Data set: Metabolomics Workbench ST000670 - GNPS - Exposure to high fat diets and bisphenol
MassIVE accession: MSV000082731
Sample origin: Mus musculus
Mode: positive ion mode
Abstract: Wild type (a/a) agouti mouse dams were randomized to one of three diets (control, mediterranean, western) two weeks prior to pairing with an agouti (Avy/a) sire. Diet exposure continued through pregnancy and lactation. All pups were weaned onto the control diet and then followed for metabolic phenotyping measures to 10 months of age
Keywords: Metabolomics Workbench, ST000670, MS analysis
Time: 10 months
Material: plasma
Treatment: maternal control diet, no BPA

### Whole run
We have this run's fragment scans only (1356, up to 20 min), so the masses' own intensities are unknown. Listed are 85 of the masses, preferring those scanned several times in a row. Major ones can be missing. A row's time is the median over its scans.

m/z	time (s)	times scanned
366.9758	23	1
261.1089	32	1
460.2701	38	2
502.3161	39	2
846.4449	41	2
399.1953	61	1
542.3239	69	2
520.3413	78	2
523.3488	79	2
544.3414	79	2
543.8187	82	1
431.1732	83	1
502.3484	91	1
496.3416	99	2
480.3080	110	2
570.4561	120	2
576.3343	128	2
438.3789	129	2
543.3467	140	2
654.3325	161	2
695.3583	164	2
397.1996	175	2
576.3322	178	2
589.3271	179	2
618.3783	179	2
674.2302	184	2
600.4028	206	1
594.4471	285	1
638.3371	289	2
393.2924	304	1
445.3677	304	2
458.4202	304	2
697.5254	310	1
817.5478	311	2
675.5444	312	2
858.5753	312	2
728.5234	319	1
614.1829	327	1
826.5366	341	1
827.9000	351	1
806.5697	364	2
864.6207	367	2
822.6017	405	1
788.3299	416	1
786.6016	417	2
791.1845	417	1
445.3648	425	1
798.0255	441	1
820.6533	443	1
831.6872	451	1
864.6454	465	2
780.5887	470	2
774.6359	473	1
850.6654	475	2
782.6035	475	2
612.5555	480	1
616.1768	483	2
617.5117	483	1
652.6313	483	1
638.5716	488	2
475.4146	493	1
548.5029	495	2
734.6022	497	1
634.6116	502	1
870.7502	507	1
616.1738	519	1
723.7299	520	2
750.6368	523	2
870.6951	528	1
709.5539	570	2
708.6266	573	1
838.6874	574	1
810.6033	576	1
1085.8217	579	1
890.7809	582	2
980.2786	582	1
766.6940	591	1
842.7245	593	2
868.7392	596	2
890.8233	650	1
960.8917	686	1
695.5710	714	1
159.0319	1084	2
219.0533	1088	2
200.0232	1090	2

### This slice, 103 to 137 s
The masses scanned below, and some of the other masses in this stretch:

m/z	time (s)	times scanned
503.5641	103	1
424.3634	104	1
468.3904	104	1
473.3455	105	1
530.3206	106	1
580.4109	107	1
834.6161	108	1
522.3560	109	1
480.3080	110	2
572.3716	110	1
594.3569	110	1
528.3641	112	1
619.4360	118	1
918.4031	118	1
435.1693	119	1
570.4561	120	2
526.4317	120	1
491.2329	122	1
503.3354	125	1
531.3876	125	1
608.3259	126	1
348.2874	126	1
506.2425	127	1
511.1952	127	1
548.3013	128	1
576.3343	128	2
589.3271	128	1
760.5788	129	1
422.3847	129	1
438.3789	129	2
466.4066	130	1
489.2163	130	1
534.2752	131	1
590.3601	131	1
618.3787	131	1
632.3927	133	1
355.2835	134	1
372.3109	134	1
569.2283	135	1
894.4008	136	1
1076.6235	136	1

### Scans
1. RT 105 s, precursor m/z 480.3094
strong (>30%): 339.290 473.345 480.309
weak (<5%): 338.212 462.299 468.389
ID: Lipid: LPE 18:1 (C23H46NO7P, [M+H]+).
Peaks: 339.290: C21H39O3+; 480.309: C23H47NO7P+ precursor

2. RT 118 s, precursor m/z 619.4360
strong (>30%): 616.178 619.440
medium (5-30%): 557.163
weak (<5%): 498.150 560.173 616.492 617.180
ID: Best ion formula, uncertain: C31H64NaO10+. Another ion of the same compound would help confirm this.

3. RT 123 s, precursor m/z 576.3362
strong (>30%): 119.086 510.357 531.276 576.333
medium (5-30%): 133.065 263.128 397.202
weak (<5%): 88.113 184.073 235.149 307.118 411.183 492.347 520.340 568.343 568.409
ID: Mass differences fit C2H7N to 531.276. By mass alone: 119.086 C9H11+, 88.113 C5H14N+. Formula candidates: C32H50NO6S+ 0.23. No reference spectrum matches.

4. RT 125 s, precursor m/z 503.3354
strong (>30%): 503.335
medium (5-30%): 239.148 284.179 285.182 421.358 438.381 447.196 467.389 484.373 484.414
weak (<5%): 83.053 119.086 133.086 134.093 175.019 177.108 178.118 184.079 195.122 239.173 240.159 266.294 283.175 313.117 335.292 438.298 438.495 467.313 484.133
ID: Composition C28H48NaO6+; not identified further. A better scan would help confirm this.

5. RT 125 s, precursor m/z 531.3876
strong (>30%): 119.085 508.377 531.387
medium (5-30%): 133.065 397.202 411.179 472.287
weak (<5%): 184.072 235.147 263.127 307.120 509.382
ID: Best ion formula, uncertain: C27H56NaO8+. Another ion of the same compound would help confirm this.

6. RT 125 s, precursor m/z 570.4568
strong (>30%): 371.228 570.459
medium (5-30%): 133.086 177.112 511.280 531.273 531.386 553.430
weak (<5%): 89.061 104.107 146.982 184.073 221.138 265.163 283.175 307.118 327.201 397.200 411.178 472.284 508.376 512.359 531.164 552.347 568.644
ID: Ion C29H64NO9+, likely [M+NH4]+ of C29H60O9; structure open.
Structure candidates for C29H60O9 [M+NH4]+, most likely first: CCCCCCCCCCCC(C)OCCOCCOCCOCCOCCOCCOCCOCCO: 20%; CC(C)CCCCCCCCCCOCCOCCOCCOCCOCCOCCOCCOCCO: 5%; CCCCCCCCCCCCCOCCOCCOCCOCCOCCOCCOCCOCCO: 5%; not listed: 70%
Peaks: 89.061: C4H9O2+; 133.086: C6H13O3+; 177.112: C8H17O4+; 221.138: C10H21O5+; 283.175: C12H27O7+; 327.201: C14H31O8+; 371.228: C16H35O9+; 553.430: C29H61O9+ (NH3 lost); 570.459: C29H64NO9+ precursor

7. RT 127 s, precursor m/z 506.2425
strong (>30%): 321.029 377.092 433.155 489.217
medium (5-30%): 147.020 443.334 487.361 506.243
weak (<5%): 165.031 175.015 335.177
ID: Ion C23H42NO7P2+, likely [M+NH4]+ of C23H38O7P2; structure open.
Structure candidates for C23H38O7P2 [M+NH4]+, most likely first: CC(C)(C)c1cc(C(C)(C)C)c(OP2OCC3(CO2)COP(=O)(O)OC3)c(C(C)(C)C)c1 (in silico): 18%; not listed: 82%
Peaks: 147.020: C5H8O3P+; 321.029: C11H15O7P2+; 377.092: C15H23O7P2+; 433.155: C19H31O7P2+ (C4H11N lost); 489.217: C23H39O7P2+ (NH3 lost); 506.243: C23H42NO7P2+ precursor

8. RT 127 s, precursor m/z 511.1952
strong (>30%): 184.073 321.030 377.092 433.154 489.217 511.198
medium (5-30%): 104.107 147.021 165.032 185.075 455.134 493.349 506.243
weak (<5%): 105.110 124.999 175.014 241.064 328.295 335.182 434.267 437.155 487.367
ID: Appears at about the same time as scan 7, and the two masses fit one molecule, C23H38O7P2, as [M+NH4]+ there and [M+Na]+ here. From this scan alone: Mass differences fit C4H8 to 455.134. By mass alone: 104.107 C5H14NO+. Formula: undetermined. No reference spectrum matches.

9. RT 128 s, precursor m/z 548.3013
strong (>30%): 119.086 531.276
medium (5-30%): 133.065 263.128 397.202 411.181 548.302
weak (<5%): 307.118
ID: Ion C33H42NO6+, likely [M+NH4]+ of C33H38O6; structure open.
Peaks: 119.086: C9H11+; 133.065: C9H9O+; 263.128: C15H19O4+; 397.202: C24H29O5+; 411.181: C24H27O6+; 531.276: C33H39O6+ (NH3 lost); 548.302: C33H42NO6+ precursor

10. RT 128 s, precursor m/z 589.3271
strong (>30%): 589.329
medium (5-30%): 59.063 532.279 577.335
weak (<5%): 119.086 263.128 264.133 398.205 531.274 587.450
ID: Best ion formula, uncertain: C35H45N2O6+. Another ion of the same compound would help confirm this.

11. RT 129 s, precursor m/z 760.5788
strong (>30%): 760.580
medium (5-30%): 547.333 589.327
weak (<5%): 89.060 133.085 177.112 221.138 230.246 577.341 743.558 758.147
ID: Best ion formula, uncertain: C38H82NO13+.

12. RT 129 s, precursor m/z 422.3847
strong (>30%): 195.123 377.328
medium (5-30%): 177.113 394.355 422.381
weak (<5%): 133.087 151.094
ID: Best ion formula, uncertain: C23H52NO5+. This spectrum alone may not be enough to confirm it.
Structure candidates for C23H48O5 [M+NH4]+, most likely first: 2-[2-[2-(2-pentadecoxyethoxy)ethoxy]ethoxy]ethanol, CCCCCCCCCCCCCCCOCCOCCOCCOCCO: 22%; not listed: 78%
Peaks: 195.123: C8H19O5+; 377.328: C21H45O5+ (C2H7N lost); 422.381: C23H52NO5+ precursor

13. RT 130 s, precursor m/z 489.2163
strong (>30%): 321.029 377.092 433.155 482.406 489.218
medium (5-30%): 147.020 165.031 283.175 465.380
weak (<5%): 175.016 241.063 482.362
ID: Comes out with scan 7, and the two masses fit one molecule, C23H38O7P2, as [M+NH4]+ there and [M+H]+ here. That would make the ion C23H39O7P2+.
Peaks: 147.020: C5H8O3P+; 165.031: C5H10O4P+; 321.029: C11H15O7P2+; 377.092: C15H23O7P2+; 433.155: C19H31O7P2+ (C4H8 lost); 489.218: C23H39O7P2+ precursor

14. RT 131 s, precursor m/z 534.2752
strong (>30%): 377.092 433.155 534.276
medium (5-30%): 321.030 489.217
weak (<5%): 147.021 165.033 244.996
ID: Mass differences fit C2H7N to 489.217. Formula candidates: C29H41KN3O4+ 0.45. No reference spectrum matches.

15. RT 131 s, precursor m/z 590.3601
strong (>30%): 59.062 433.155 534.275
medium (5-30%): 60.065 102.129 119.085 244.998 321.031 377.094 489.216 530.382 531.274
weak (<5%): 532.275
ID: By mass alone: 119.085 C9H11+, 102.129 C6H16N+. Formula: undetermined. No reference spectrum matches.

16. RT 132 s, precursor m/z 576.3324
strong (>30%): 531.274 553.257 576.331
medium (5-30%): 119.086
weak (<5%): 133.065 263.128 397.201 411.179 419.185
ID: Mass differences fit C2H7N to 531.274. By mass alone: 119.086 C9H11+. Formula: undetermined. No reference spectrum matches.

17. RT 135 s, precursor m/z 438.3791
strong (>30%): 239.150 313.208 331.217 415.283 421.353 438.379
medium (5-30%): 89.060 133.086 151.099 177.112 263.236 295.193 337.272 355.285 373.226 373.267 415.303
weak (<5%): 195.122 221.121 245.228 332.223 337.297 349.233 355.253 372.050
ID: Best ion formula, uncertain: C23H52NO6+.
Structure candidates for C23H48O6 [M+NH4]+, most likely first: 2-[2-[2-[2-(2-tridecoxyethoxy)ethoxy]ethoxy]ethoxy]ethanol, CCCCCCCCCCCCCOCCOCCOCCOCCOCCO: 10%; not listed: 90%
Peaks: 239.150: C10H23O6+; 421.353: C23H49O6+ (NH3 lost); 438.379: C23H52NO6+ precursor

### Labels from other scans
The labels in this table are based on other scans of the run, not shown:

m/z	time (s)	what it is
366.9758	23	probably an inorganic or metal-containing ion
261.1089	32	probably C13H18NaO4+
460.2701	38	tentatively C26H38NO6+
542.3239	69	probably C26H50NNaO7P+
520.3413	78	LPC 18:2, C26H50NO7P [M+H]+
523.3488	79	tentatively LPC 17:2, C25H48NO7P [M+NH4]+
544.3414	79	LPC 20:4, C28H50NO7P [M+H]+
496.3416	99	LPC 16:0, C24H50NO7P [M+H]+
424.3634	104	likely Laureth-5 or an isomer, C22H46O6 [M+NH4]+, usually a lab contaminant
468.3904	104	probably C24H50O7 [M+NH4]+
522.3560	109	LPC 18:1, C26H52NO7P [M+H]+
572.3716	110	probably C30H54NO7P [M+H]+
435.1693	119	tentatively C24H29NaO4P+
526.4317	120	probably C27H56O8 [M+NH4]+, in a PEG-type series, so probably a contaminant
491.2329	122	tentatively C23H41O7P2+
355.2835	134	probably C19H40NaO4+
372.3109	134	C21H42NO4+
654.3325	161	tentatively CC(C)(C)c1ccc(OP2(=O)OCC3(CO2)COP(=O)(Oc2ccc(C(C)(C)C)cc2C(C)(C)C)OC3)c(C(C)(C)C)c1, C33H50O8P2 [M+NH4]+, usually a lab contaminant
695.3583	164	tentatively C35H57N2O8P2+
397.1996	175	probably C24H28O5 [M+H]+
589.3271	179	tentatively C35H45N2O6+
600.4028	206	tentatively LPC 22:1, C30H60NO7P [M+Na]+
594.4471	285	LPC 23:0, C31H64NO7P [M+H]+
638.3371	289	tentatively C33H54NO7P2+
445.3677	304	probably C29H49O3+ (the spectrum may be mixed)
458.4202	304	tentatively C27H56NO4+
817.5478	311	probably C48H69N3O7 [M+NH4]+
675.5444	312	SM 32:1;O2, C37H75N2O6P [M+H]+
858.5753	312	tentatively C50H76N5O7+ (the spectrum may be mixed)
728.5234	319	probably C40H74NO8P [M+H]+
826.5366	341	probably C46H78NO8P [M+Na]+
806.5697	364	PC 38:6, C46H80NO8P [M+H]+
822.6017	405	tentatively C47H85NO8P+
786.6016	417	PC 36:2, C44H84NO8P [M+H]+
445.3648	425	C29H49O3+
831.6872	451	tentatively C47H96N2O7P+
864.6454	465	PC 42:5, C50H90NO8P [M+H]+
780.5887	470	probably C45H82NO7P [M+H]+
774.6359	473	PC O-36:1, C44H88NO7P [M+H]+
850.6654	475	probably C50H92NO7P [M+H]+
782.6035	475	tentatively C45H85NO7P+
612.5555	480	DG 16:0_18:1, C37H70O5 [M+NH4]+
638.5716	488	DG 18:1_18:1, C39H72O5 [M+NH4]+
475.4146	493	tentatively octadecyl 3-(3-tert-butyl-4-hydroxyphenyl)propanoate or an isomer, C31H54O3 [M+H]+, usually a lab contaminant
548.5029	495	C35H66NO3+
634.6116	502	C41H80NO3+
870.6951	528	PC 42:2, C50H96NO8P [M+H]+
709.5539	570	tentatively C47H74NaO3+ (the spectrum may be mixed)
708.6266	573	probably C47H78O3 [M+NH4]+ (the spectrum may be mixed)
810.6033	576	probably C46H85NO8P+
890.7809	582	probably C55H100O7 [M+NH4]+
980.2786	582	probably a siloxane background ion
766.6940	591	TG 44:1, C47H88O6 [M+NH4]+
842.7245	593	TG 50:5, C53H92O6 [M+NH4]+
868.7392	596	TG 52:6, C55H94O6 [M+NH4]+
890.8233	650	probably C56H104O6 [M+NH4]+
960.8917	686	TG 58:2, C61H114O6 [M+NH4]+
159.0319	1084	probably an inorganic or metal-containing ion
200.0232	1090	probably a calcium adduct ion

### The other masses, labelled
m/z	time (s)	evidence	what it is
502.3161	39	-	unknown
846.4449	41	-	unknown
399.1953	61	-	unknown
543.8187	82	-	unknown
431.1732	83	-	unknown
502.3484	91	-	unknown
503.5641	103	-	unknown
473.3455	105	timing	probably [M+Na]+ of the molecule that gives 468.3904 (C24H50O7)
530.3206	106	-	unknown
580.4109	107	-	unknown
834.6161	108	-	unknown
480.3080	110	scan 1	LPE 18:1, C23H46NO7P [M+H]+
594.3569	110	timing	probably [M+Na]+ of the molecule that gives 572.3716 (C30H54NO7P)
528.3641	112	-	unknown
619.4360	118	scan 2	tentatively C31H64NaO10+
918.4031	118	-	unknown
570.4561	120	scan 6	probably C29H60O9 [M+NH4]+, in a PEG-type series, so probably a contaminant
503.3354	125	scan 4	probably C28H48NaO6+
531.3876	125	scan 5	tentatively C27H56NaO8+
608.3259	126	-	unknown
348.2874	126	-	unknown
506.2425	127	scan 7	probably C23H38O7P2 [M+NH4]+
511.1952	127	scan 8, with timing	probably [M+Na]+ of the molecule that gives 506.2425 (C23H38O7P2)
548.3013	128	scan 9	probably C33H38O6 [M+NH4]+
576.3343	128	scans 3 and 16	unknown
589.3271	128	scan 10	tentatively C35H45N2O6+
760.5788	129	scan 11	tentatively C38H82NO13+
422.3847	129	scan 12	tentatively C23H52NO5+
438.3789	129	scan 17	tentatively C23H52NO6+, in a PEG-type series, so probably a contaminant
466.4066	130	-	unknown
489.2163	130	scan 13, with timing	probably [M+H]+ of the molecule that gives 506.2425 (C23H38O7P2)
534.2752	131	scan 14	unknown
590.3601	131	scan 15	unknown
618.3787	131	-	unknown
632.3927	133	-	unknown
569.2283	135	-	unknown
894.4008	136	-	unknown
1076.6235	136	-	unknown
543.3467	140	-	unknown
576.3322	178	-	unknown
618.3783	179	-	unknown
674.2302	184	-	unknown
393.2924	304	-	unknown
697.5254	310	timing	probably [M+Na]+ of the molecule that gives 675.5444 (SM 32:1;O2)
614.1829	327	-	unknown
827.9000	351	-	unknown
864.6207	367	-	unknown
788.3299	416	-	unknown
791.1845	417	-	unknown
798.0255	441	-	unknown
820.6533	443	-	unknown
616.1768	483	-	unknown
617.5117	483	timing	probably [M+Na]+ of the molecule that gives 612.5555 (DG 16:0_18:1)
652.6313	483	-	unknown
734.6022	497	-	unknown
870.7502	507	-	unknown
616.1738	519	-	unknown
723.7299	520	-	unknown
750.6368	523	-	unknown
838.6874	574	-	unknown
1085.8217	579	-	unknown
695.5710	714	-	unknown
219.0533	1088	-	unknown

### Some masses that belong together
- At 104 s, 2 masses probably come from one molecule, C24H50O7: 468.3904 [M+NH4]+ and 473.3455 [M+Na]+.
- At 110 s, 2 masses probably come from one molecule, C30H54NO7P: 572.3716 [M+H]+ and 594.3569 [M+Na]+.
- At 127 s, 3 masses probably come from one molecule, C23H38O7P2: 506.2425 [M+NH4]+, 489.2163 [M+H]+ and 511.1952 [M+Na]+.
- At 312 s, 2 masses probably come from one molecule, SM 32:1;O2 (C37H75N2O6P): 675.5444 [M+H]+ and 697.5254 [M+Na]+.
- At 480 s, 2 masses probably come from one molecule, DG 16:0_18:1 (C37H70O5): 612.5555 [M+NH4]+ and 617.5117 [M+Na]+.